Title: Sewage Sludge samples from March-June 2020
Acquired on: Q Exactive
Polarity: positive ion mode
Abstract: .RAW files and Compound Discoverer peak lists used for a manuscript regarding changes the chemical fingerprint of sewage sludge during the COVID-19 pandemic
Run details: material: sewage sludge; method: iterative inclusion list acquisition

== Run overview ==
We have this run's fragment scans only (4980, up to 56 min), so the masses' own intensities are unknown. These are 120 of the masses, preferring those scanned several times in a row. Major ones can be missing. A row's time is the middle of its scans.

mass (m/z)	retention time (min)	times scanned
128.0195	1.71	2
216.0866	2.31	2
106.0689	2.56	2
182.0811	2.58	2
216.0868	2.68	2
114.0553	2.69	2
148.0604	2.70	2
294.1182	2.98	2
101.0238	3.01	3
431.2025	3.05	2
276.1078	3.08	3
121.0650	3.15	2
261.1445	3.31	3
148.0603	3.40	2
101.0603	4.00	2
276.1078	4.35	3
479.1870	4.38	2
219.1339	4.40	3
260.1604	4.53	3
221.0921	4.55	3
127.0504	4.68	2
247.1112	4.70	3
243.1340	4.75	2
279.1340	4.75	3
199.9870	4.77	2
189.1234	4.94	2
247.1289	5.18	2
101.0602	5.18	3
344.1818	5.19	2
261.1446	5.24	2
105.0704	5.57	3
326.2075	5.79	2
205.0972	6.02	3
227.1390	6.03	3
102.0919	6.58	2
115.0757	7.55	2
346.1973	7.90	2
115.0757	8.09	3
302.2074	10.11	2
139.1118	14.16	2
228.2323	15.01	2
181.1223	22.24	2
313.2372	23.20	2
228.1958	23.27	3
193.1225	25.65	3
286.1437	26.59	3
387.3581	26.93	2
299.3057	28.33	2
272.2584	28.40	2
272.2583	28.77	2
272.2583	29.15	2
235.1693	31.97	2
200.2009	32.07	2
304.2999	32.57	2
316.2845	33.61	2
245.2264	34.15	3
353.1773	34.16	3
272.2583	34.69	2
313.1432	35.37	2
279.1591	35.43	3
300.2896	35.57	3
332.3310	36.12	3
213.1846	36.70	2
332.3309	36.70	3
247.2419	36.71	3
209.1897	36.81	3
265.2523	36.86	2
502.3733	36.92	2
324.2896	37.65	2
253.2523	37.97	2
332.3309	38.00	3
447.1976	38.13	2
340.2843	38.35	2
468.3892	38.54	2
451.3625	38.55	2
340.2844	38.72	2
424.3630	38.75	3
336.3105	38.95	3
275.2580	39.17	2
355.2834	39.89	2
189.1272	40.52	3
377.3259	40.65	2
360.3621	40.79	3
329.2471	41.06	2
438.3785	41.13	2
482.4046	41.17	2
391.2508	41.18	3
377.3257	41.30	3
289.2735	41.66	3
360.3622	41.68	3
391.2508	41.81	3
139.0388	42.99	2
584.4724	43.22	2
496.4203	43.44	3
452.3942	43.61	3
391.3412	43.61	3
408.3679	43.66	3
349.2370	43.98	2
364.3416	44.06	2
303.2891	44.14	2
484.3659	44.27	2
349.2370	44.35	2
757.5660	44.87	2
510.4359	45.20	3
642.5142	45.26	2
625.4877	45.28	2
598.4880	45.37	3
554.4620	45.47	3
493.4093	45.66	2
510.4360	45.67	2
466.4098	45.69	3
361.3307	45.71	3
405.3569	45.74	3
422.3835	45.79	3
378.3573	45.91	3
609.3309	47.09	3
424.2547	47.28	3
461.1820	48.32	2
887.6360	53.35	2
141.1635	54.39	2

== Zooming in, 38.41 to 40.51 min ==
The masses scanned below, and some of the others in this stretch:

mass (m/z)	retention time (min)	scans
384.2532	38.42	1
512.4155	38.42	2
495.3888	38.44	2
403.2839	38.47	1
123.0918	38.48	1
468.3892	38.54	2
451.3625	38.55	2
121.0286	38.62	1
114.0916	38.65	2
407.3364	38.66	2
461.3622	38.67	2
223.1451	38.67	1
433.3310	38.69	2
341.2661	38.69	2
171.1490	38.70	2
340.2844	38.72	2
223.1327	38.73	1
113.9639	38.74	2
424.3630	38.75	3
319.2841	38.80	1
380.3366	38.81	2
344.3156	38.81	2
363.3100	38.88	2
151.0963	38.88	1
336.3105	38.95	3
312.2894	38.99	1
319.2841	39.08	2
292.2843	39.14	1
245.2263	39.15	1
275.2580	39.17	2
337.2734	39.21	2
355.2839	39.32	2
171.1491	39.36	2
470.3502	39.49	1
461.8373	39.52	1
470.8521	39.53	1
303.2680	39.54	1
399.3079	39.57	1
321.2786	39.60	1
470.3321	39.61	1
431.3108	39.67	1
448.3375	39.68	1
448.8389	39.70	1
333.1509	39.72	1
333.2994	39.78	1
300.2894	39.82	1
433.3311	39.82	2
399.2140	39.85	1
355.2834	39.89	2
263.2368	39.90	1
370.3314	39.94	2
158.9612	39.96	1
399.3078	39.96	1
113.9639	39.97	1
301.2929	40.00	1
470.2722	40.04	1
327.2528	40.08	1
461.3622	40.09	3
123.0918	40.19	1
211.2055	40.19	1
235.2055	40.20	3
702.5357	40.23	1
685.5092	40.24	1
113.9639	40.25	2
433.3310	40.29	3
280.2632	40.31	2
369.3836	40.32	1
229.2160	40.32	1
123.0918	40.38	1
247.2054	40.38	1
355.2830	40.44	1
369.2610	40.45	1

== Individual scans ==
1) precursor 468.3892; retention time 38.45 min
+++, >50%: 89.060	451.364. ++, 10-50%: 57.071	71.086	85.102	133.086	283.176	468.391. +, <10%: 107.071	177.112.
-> [M+NH4]+ of C24H50O7; a weak lead is Hexaethylene glycol monododecyl ether, CCCCCCCCCCCCOCCOCCOCCOCCOCCOCCO or something close to it. Confidence 0.66. Likely class: Organooxygen compounds.
Peak formulas, by exact mass: 468.391 C24H54NO7+ (precursor); 451.364 C24H51O7+ loss of NH3; 283.176 C12H27O7+ loss of C12H27N; 107.071 C4H11O3+; 85.102 C6H13+; 71.086 C5H11+; 57.071 C4H9+

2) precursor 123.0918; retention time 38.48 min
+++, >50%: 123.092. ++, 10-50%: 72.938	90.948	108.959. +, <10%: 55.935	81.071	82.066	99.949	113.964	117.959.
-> Reads as inorganic or metal-containing ion. A better scan would help confirm this. Confidence 0.78.

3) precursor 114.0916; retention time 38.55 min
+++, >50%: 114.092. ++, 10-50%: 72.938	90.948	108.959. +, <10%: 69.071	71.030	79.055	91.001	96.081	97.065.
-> Ion formula probably C6H12NO+.

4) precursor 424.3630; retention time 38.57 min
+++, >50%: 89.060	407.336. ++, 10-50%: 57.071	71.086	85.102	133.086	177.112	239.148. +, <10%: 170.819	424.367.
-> [M+NH4]+ of C22H46O6; probably Laureth-5, CCCCCCCCCCCCOCCOCCOCCOCCOCCO or a near isomer. Confidence 0.75. Likely class: Organooxygen compounds.
Peak formulas, by exact mass: 424.367 C22H50NO6+ (precursor); 85.102 C6H13+; 71.086 C5H11+; 57.071 C4H9+

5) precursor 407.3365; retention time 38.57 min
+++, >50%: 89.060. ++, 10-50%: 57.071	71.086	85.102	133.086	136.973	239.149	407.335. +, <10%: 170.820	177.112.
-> [M+H]+ of C22H46O6; probably Laureth-5, CCCCCCCCCCCCOCCOCCOCCOCCOCCO or a near isomer. Confidence 0.86. Likely class: Organooxygen compounds.
Peak formulas, by exact mass: 407.335 C22H47O6+ (precursor); 85.102 C6H13+; 71.086 C5H11+; 57.071 C4H9+

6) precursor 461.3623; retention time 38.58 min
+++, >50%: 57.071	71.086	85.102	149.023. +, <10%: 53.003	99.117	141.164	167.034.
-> [M+H]+ of C29H48O4; a weak lead is CC(C)CCCCCCCCOC(=O)c1ccccc1C(=O)OCCCCCCCC(C)C or something close to it. Confidence 0.51. Likely class: Benzene and substituted derivatives.
Peak formulas, by exact mass: 167.034 C8H7O4+; 149.023 C8H5O3+; 99.117 C7H15+; 85.102 C6H13+; 71.086 C5H11+; 57.071 C4H9+; 53.003 C3HO+
Ranked candidates for C29H48O4 [M+H]+: CC(C)CCCCCCCCOC(=O)c1ccccc1C(=O)OCCCCCCCC(C)C, p=0.16; 1-O-decyl 2-O-undecyl benzene-1,2-dicarboxylate, CCCCCCCCCCCOC(=O)c1ccccc1C(=O)OCCCCCCCCCC, p=0.08; CC(C)CCCCCCCCCCOC(=O)c1ccccc1C(=O)OCCCCCC(C)C, p=0.05; 1-O-decyl 2-O-(9-methyldecyl) benzene-1,2-dicarboxylate, CCCCCCCCCCOC(=O)c1ccccc1C(=O)OCCCCCCCCC(C)C, p=0.04; 2-O-(8-methylnonyl) 1-O-undecyl benzene-1,2-dicarboxylate, CCCCCCCCCCCOC(=O)c1ccccc1C(=O)OCCCCCCCC(C)C, p=0.03; other, p=0.64

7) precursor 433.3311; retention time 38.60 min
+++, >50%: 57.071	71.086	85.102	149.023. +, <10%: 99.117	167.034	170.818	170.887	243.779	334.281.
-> Likely formula C27H44O4 ([M+H]+, ion C27H45O4+). Confidence 0.91. Likely class: Benzene and substituted derivatives.
Peak formulas, by exact mass: 167.034 C8H7O4+; 149.023 C8H5O3+; 99.117 C7H15+; 85.102 C6H13+; 71.086 C5H11+; 57.071 C4H9+
Ranked candidates for C27H44O4 [M+H]+: CC(C)CCCCCCCOC(=O)c1ccccc1C(=O)OCCCCCCC(C)C, p=0.14; 2-O-decyl 1-O-nonyl benzene-1,2-dicarboxylate, CCCCCCCCCCOC(=O)c1ccccc1C(=O)OCCCCCCCCC, p=0.09; other, p=0.77

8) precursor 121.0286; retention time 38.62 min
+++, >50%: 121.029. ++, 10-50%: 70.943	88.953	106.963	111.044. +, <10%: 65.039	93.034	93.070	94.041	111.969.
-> Ion formula probably C7H5O2+. Possibly formed in the source.

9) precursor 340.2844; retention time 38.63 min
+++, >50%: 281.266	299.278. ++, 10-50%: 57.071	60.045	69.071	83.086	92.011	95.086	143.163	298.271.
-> Ion formula probably C20H38NO3+. Some main peaks are unassigned, so the spectrum may be mixed.

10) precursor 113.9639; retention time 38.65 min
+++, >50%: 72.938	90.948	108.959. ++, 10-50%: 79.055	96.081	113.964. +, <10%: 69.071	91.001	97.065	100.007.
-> Likely iron adduct ion: FeC2H4NO+. Confidence 0.97.

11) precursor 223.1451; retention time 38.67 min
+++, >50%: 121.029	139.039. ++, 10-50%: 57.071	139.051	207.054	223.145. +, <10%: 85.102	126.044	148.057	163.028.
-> Fragments with one fitting formula: 121.029 C7H5O2+.

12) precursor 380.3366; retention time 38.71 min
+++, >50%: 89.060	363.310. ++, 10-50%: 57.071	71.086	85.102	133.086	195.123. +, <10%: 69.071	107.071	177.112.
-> [M+NH4]+ of C20H42O5; probably 3,6,9,12-Tetraoxatetracosan-1-ol, CCCCCCCCCCCCOCCOCCOCCOCCO or a near isomer. Confidence 0.77. Likely class: Organooxygen compounds.
Peak formulas, by exact mass: 195.123 C8H19O5+ loss of C12H27N; 107.071 C4H11O3+; 85.102 C6H13+; 71.086 C5H11+; 69.071 C5H9+; 57.071 C4H9+

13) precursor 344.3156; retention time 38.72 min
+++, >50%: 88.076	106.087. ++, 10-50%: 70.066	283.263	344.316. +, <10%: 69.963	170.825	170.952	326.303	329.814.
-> [M+H]+ of C20H41NO3; probably N,N-bis(2-hydroxyethyl)hexadecanamide, CCCCCCCCCCCCCCCC(=O)N(CCO)CCO or a near isomer. Confidence 0.77. Likely class: Fatty Acyls.
Peak formulas, by exact mass: 344.316 C20H42NO3+ (precursor); 106.087 C4H12NO2+; 88.076 C4H10NO+; 70.066 C4H8N+

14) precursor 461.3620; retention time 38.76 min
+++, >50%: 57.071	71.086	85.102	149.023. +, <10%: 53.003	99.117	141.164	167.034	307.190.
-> [M+H]+ of C29H48O4; a weak lead is CC(C)CCCCCCCCOC(=O)c1ccccc1C(=O)OCCCCCCCC(C)C or something close to it. Confidence 0.51. Likely class: Benzene and substituted derivatives.
Peak formulas, by exact mass: 167.034 C8H7O4+; 149.023 C8H5O3+; 99.117 C7H15+; 85.102 C6H13+; 71.086 C5H11+; 57.071 C4H9+; 53.003 C3HO+
Ranked candidates for C29H48O4 [M+H]+: CC(C)CCCCCCCCOC(=O)c1ccccc1C(=O)OCCCCCCCC(C)C, p=0.16; 1-O-decyl 2-O-undecyl benzene-1,2-dicarboxylate, CCCCCCCCCCCOC(=O)c1ccccc1C(=O)OCCCCCCCCCC, p=0.08; CC(C)CCCCCCCCCCOC(=O)c1ccccc1C(=O)OCCCCCC(C)C, p=0.05; 1-O-decyl 2-O-(9-methyldecyl) benzene-1,2-dicarboxylate, CCCCCCCCCCOC(=O)c1ccccc1C(=O)OCCCCCCCCC(C)C, p=0.04; 2-O-(8-methylnonyl) 1-O-undecyl benzene-1,2-dicarboxylate, CCCCCCCCCCCOC(=O)c1ccccc1C(=O)OCCCCCCCC(C)C, p=0.03; other, p=0.64

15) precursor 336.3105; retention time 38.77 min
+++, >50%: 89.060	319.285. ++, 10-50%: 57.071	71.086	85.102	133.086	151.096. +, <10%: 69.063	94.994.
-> [M+NH4]+ of C18H38O4; probably Triethylene Glycol Monododecyl Ether, CCCCCCCCCCCCOCCOCCOCCO or a near isomer. Confidence 0.78. Likely class: Organooxygen compounds.
Peak formulas, by exact mass: 319.285 C18H39O4+ loss of NH3; 85.102 C6H13+; 71.086 C5H11+; 57.071 C4H9+

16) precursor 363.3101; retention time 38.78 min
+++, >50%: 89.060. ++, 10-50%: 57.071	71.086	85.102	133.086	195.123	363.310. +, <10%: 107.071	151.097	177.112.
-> Comes out with scan 12, and the two masses fit one molecule, C20H42O5, as [M+NH4]+ there and [M+H]+ here. C20H42O5, seen as [M+H]+. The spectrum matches 3,6,9,12-Tetraoxatetracosan-1-ol, CCCCCCCCCCCCOCCOCCOCCOCCO (MSI level 2). The spectrum does not place double bonds or branches.
Peak formulas, by exact mass: 363.310 C20H43O5+ (precursor); 195.123 C8H19O5+ loss of C12H24; 151.097 C6H15O4+; 107.071 C4H11O3+; 85.102 C6H13+; 71.086 C5H11+; 57.071 C4H9+

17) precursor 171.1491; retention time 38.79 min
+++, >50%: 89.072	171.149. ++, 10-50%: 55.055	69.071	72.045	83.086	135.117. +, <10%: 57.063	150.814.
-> [M+H]+ of C9H18N2O; best candidate, uncertain: 3-Cyclohexyl-1,1-dimethylurea, CN(C)C(=O)NC1CCCCC1. Confidence 0.61.
Peak formulas, by exact mass: 171.149 C9H19N2O+ (precursor); 89.072 C3H9N2O+ loss of C6H10; 83.086 C6H11+ loss of C3H8N2O; 72.045 C3H6NO+ loss of C6H13N; 69.071 C5H9+ loss of C4H10N2O; 55.055 C4H7+ loss of C5H12N2O
Ranked candidates for C9H18N2O [M+H]+: 3-Cyclohexyl-1,1-dimethylurea, CN(C)C(=O)NC1CCCCC1, p=0.61; other, p=0.39

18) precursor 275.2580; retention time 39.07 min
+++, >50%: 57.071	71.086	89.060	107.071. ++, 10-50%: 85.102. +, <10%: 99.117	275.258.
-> [M+H]+ of C16H34O3; probably 2-(2-dodecoxyethoxy)ethanol, CCCCCCCCCCCCOCCOCCO or a near isomer. Confidence 0.77. Likely class: Organooxygen compounds.
Peak formulas, by exact mass: 275.258 C16H35O3+ (precursor); 107.071 C4H11O3+ loss of C12H24; 85.102 C6H13+ loss of C10H22O3; 71.086 C5H11+; 57.071 C4H9+

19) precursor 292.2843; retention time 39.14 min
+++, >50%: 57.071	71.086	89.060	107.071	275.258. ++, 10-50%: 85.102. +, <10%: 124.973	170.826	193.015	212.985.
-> Comes out with scan 18, and together they fit one molecule, C16H34O3, as [M+H]+ there and [M+NH4]+ here. [M+NH4]+ of C16H34O3; a weak lead is 2-(2-dodecoxyethoxy)ethanol, CCCCCCCCCCCCOCCOCCO or something close to it. Confidence 0.68. Likely class: Organooxygen compounds.
Peak formulas, by exact mass: 107.071 C4H11O3+ loss of C12H27N; 85.102 C6H13+; 71.086 C5H11+; 57.071 C4H9+

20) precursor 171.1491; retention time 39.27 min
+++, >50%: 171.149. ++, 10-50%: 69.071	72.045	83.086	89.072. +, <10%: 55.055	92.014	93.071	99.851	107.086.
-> Likely formula C9H18N2O ([M+H]+, ion C9H19N2O+). Confidence 0.90.
Peak formulas, by exact mass: 171.149 C9H19N2O+ (precursor); 107.086 C8H11+; 93.071 C7H9+; 89.072 C3H9N2O+ loss of C6H10; 83.086 C6H11+ loss of C3H8N2O; 72.045 C3H6NO+ loss of C6H13N; 69.071 C5H9+ loss of C4H10N2O; 55.055 C4H7+ loss of C5H12N2O
Ranked candidates for C9H18N2O [M+H]+: 3-Cyclohexyl-1,1-dimethylurea, CN(C)C(=O)NC1CCCCC1, p=0.48; other, p=0.52

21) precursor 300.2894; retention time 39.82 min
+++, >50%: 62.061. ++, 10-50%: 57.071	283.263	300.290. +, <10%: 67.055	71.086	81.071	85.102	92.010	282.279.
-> [M+H]+ of C18H37NO2; probably Palmitoylethanolamide, CCCCCCCCCCCCCCCC(=O)NCCO or a near isomer. Confidence 0.87. Likely class: Organonitrogen compounds.
Peak formulas, by exact mass: 300.290 C18H38NO2+ (precursor); 85.102 C6H13+; 81.071 C6H9+; 71.086 C5H11+; 62.061 C2H8NO+; 57.071 C4H9+

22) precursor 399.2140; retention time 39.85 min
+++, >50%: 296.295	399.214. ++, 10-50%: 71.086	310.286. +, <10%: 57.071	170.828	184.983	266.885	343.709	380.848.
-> Fragments with one fitting formula: 71.086 C5H11+.

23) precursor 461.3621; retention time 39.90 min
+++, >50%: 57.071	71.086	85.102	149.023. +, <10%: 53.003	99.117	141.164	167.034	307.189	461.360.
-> [M+H]+ of C29H48O4; a weak lead is CC(C)CCCCCCCCOC(=O)c1ccccc1C(=O)OCCCCCCCC(C)C or something close to it. Confidence 0.51. Likely class: Benzene and substituted derivatives.
Peak formulas, by exact mass: 461.360 C29H49O4+ (precursor); 167.034 C8H7O4+; 149.023 C8H5O3+; 99.117 C7H15+; 85.102 C6H13+; 71.086 C5H11+; 57.071 C4H9+
Ranked candidates for C29H48O4 [M+H]+: CC(C)CCCCCCCCOC(=O)c1ccccc1C(=O)OCCCCCCCC(C)C, p=0.16; 1-O-decyl 2-O-undecyl benzene-1,2-dicarboxylate, CCCCCCCCCCCOC(=O)c1ccccc1C(=O)OCCCCCCCCCC, p=0.08; CC(C)CCCCCCCCCCOC(=O)c1ccccc1C(=O)OCCCCCC(C)C, p=0.05; 1-O-decyl 2-O-(9-methyldecyl) benzene-1,2-dicarboxylate, CCCCCCCCCCOC(=O)c1ccccc1C(=O)OCCCCCCCCC(C)C, p=0.04; 2-O-(8-methylnonyl) 1-O-undecyl benzene-1,2-dicarboxylate, CCCCCCCCCCCOC(=O)c1ccccc1C(=O)OCCCCCCCC(C)C, p=0.03; other, p=0.64

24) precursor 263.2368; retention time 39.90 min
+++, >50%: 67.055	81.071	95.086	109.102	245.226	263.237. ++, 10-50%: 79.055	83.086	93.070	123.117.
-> The ion is C18H31O+. Confidence 1.00. Likely class: Fatty Acyls.
Peak formulas, by exact mass: 263.237 C18H31O+ (precursor); 245.226 C18H29+ loss of H2O; 123.117 C9H15+ loss of C9H16O; 109.102 C8H13+ loss of C10H18O; 95.086 C7H11+ loss of C11H20O; 93.070 C7H9+ loss of C11H22O; 83.086 C6H11+ loss of C12H20O; 81.071 C6H9+ loss of C12H22O; 79.055 C6H7+ loss of C12H24O; 67.055 C5H7+ loss of C13H24O

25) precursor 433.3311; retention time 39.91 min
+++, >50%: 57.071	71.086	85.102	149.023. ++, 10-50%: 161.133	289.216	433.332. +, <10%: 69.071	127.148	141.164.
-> Likely formula C27H44O4 ([M+H]+, ion C27H45O4+). Confidence 0.91. Likely class: Benzene and substituted derivatives.
Peak formulas, by exact mass: 433.332 C27H45O4+ (precursor); 161.133 C12H17+; 149.023 C8H5O3+; 85.102 C6H13+; 71.086 C5H11+; 69.071 C5H9+; 57.071 C4H9+
Ranked candidates for C27H44O4 [M+H]+: CC(C)CCCCCCCOC(=O)c1ccccc1C(=O)OCCCCCCC(C)C, p=0.14; 2-O-decyl 1-O-nonyl benzene-1,2-dicarboxylate, CCCCCCCCCCOC(=O)c1ccccc1C(=O)OCCCCCCCCC, p=0.09; other, p=0.77

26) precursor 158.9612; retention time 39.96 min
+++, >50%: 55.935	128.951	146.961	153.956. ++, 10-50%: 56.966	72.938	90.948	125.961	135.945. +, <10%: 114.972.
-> Reads as inorganic or metal-containing ion. Confidence 0.80.

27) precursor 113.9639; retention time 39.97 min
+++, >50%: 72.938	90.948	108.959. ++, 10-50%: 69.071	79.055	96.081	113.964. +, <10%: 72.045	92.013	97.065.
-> Likely iron adduct ion: FeC2H4NO+. Confidence 0.97.

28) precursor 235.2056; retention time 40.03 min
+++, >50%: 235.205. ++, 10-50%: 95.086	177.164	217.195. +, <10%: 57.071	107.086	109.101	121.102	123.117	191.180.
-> The ion is C16H27O+. Confidence 0.97.
Peak formulas, by exact mass: 235.205 C16H27O+ (precursor); 191.180 C14H23+ loss of C2H4O; 177.164 C13H21+ loss of C3H6O; 123.117 C9H15+ loss of C7H12O; 121.102 C9H13+ loss of C7H14O; 109.101 C8H13+ loss of C8H14O; 107.086 C8H11+ loss of C8H16O; 95.086 C7H11+ loss of C9H16O; 57.071 C4H9+ loss of C12H18O

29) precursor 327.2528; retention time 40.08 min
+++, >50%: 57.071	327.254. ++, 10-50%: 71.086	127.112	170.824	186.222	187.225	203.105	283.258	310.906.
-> Ion formula probably C19H35O4+. Confidence 0.85.
Peak formulas, by exact mass: 327.254 C19H35O4+ (precursor); 127.112 C8H15O+; 71.086 C5H11+; 57.071 C4H9+

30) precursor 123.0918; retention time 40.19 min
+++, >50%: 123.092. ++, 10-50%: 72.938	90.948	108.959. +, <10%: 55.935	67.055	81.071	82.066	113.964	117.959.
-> Ion formula probably C7H11N2+. The call may need more than this one scan.

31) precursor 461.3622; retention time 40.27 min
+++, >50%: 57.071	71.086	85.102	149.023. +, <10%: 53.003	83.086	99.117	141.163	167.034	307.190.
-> [M+H]+ of C29H48O4; a weak lead is CC(C)CCCCCCCCOC(=O)c1ccccc1C(=O)OCCCCCCCC(C)C or something close to it. Confidence 0.51. Likely class: Benzene and substituted derivatives.
Peak formulas, by exact mass: 167.034 C8H7O4+; 149.023 C8H5O3+; 141.163 C10H21+; 99.117 C7H15+; 85.102 C6H13+; 71.086 C5H11+; 57.071 C4H9+
Ranked candidates for C29H48O4 [M+H]+: CC(C)CCCCCCCCOC(=O)c1ccccc1C(=O)OCCCCCCCC(C)C, p=0.16; 1-O-decyl 2-O-undecyl benzene-1,2-dicarboxylate, CCCCCCCCCCCOC(=O)c1ccccc1C(=O)OCCCCCCCCCC, p=0.08; CC(C)CCCCCCCCCCOC(=O)c1ccccc1C(=O)OCCCCCC(C)C, p=0.05; 1-O-decyl 2-O-(9-methyldecyl) benzene-1,2-dicarboxylate, CCCCCCCCCCOC(=O)c1ccccc1C(=O)OCCCCCCCCC(C)C, p=0.04; 2-O-(8-methylnonyl) 1-O-undecyl benzene-1,2-dicarboxylate, CCCCCCCCCCCOC(=O)c1ccccc1C(=O)OCCCCCCCC(C)C, p=0.03; other, p=0.64

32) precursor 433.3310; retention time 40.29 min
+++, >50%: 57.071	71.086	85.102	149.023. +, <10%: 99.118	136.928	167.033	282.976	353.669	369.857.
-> Likely formula C27H44O4 ([M+H]+, ion C27H45O4+). Confidence 0.92. Likely class: Benzene and substituted derivatives.
Peak formulas, by exact mass: 149.023 C8H5O3+; 85.102 C6H13+; 71.086 C5H11+; 57.071 C4H9+
Ranked candidates for C27H44O4 [M+H]+: CC(C)CCCCCCCOC(=O)c1ccccc1C(=O)OCCCCCCC(C)C, p=0.14; 2-O-decyl 1-O-nonyl benzene-1,2-dicarboxylate, CCCCCCCCCCOC(=O)c1ccccc1C(=O)OCCCCCCCCC, p=0.09; other, p=0.77

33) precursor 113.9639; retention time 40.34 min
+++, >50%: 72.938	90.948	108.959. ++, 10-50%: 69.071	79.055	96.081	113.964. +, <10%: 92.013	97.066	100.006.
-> Likely iron adduct ion: FeC2H4NO+. Confidence 0.97.

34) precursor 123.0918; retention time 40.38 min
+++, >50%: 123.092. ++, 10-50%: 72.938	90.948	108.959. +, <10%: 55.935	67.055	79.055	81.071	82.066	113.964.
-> Ion formula probably C7H11N2+. The call may need more than this one scan.

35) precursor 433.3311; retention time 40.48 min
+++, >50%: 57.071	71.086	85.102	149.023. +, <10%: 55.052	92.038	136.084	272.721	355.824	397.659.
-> Likely formula C27H44O4 ([M+H]+, ion C27H45O4+). Confidence 0.92. Likely class: Benzene and substituted derivatives.
Peak formulas, by exact mass: 149.023 C8H5O3+; 85.102 C6H13+; 71.086 C5H11+; 57.071 C4H9+
Ranked candidates for C27H44O4 [M+H]+: CC(C)CCCCCCCOC(=O)c1ccccc1C(=O)OCCCCCCC(C)C, p=0.14; 2-O-decyl 1-O-nonyl benzene-1,2-dicarboxylate, CCCCCCCCCCOC(=O)c1ccccc1C(=O)OCCCCCCCCC, p=0.09; other, p=0.77

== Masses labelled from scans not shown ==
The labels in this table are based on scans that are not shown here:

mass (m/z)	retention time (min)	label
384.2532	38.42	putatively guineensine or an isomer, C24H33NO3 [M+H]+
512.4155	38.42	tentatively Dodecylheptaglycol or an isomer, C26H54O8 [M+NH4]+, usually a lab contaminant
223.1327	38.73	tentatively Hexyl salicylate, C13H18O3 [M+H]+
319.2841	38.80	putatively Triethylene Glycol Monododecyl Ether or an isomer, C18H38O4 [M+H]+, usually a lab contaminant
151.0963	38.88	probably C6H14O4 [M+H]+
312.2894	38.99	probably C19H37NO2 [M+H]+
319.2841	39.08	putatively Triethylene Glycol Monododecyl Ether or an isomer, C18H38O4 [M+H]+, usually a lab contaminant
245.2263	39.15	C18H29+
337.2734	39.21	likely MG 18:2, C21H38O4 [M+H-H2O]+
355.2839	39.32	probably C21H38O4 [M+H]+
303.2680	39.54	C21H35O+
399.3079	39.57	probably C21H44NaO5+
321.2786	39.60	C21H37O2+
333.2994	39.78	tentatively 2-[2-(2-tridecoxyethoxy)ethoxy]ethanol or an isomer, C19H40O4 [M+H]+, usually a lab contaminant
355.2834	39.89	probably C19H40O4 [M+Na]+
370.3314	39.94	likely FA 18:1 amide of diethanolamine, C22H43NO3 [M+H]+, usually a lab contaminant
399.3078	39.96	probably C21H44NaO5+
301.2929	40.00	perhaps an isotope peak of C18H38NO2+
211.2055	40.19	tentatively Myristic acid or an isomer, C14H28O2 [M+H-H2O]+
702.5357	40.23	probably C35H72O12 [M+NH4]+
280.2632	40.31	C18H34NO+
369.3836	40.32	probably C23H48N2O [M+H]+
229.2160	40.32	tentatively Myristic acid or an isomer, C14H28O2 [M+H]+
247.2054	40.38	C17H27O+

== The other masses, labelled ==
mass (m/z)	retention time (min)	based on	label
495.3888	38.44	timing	probably [M+H]+ of the molecule that gives 512.4155 (tentatively Dodecylheptaglycol or an isomer), usually a lab contaminant
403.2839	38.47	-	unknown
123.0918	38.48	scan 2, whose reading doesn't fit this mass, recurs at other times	unknown (perhaps background, or a peak's tail)
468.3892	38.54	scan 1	tentatively Hexaethylene glycol monododecyl ether or an isomer, C24H50O7 [M+NH4]+, usually a lab contaminant
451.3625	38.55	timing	probably [M+H]+ of the molecule that gives 468.3892 (tentatively Hexaethylene glycol monododecyl ether or an isomer), usually a lab contaminant
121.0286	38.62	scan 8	tentatively C7H5O2+
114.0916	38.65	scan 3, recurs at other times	tentatively C6H12NO+ (perhaps background, or a peak's tail)
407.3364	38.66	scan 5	likely Laureth-5 or an isomer, C22H46O6 [M+H]+, usually a lab contaminant
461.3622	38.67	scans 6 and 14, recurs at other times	tentatively CC(C)CCCCCCCCOC(=O)c1ccccc1C(=O)OCCCCCCCC(C)C or an isomer, C29H48O4 [M+H]+, usually a lab contaminant (perhaps background, or a peak's tail)
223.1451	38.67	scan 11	unknown
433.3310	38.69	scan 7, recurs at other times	probably C27H44O4 [M+H]+ (perhaps background, or a peak's tail)
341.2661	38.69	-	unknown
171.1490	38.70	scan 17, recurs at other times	tentatively 3-Cyclohexyl-1,1-dimethylurea, C9H18N2O [M+H]+ (perhaps background, or a peak's tail)
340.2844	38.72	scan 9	tentatively C20H38NO3+ (the spectrum may be mixed)
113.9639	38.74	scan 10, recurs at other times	probably an iron adduct ion (perhaps background, or a peak's tail)
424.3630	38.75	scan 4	likely Laureth-5 or an isomer, C22H46O6 [M+NH4]+, usually a lab contaminant
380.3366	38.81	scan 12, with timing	probably [M+NH4]+ of the molecule that gives 363.3100 (putatively 3,6,9,12-Tetraoxatetracosan-1-ol or an isomer), usually a lab contaminant
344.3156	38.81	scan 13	likely N,N-bis(2-hydroxyethyl)hexadecanamide or an isomer, C20H41NO3 [M+H]+, usually a lab contaminant
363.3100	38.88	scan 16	putatively 3,6,9,12-Tetraoxatetracosan-1-ol or an isomer, C20H42O5 [M+H]+, usually a lab contaminant
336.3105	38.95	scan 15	likely Triethylene Glycol Monododecyl Ether or an isomer, C18H38O4 [M+NH4]+, usually a lab contaminant
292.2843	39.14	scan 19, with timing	probably [M+NH4]+ of the molecule that gives 275.2580 (likely 2-(2-dodecoxyethoxy)ethanol or an isomer), usually a lab contaminant
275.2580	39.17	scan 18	likely 2-(2-dodecoxyethoxy)ethanol or an isomer, C16H34O3 [M+H]+, usually a lab contaminant
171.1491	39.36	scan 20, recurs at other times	probably C9H18N2O [M+H]+ (perhaps background, or a peak's tail)
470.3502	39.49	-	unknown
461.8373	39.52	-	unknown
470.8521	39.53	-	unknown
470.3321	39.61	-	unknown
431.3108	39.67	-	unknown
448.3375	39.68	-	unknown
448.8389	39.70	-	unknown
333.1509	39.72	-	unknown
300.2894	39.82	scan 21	likely Palmitoylethanolamide or an isomer, C18H37NO2 [M+H]+
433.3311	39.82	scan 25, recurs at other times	probably C27H44O4 [M+H]+ (perhaps background, or a peak's tail)
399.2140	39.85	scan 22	unknown
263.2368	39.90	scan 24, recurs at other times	C18H31O+ (perhaps background, or a peak's tail)
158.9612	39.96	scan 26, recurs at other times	probably an inorganic or metal-containing ion (perhaps background, or a peak's tail)
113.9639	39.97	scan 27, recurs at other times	probably an iron adduct ion (perhaps background, or a peak's tail)
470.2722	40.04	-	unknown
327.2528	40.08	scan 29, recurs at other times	tentatively C19H35O4+ (perhaps background, or a peak's tail)
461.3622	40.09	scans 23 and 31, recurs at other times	tentatively CC(C)CCCCCCCCOC(=O)c1ccccc1C(=O)OCCCCCCCC(C)C or an isomer, C29H48O4 [M+H]+, usually a lab contaminant (perhaps background, or a peak's tail)
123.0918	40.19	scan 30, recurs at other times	tentatively C7H11N2+ (perhaps background, or a peak's tail)
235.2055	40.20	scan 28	C16H27O+
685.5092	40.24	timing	probably [M+H]+ of the molecule that gives 702.5357 (C35H72O12)
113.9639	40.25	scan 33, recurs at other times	probably an iron adduct ion (perhaps background, or a peak's tail)
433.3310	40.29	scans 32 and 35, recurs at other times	probably C27H44O4 [M+H]+ (perhaps background, or a peak's tail)
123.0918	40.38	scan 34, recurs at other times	tentatively C7H11N2+ (perhaps background, or a peak's tail)
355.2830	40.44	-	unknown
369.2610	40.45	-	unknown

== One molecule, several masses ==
- At 38.42 min, 2 masses probably come from one molecule, tentatively Dodecylheptaglycol or an isomer (C26H54O8), usually a lab contaminant: 512.4155 [M+NH4]+ and 495.3888 [M+H]+.
- At 38.54 min, 2 masses probably come from one molecule, tentatively Hexaethylene glycol monododecyl ether or an isomer (C24H50O7), usually a lab contaminant: 468.3892 [M+NH4]+ and 451.3625 [M+H]+.
- At 38.88 min, 2 masses probably come from one molecule, putatively 3,6,9,12-Tetraoxatetracosan-1-ol or an isomer (C20H42O5), usually a lab contaminant: 363.3100 [M+H]+ and 380.3366 [M+NH4]+.
- At 39.17 min, 2 masses probably come from one molecule, likely 2-(2-dodecoxyethoxy)ethanol or an isomer (C16H34O3), usually a lab contaminant: 275.2580 [M+H]+ and 292.2843 [M+NH4]+.
- At 40.23 min, 2 masses probably come from one molecule, C35H72O12: 702.5357 [M+NH4]+ and 685.5092 [M+H]+.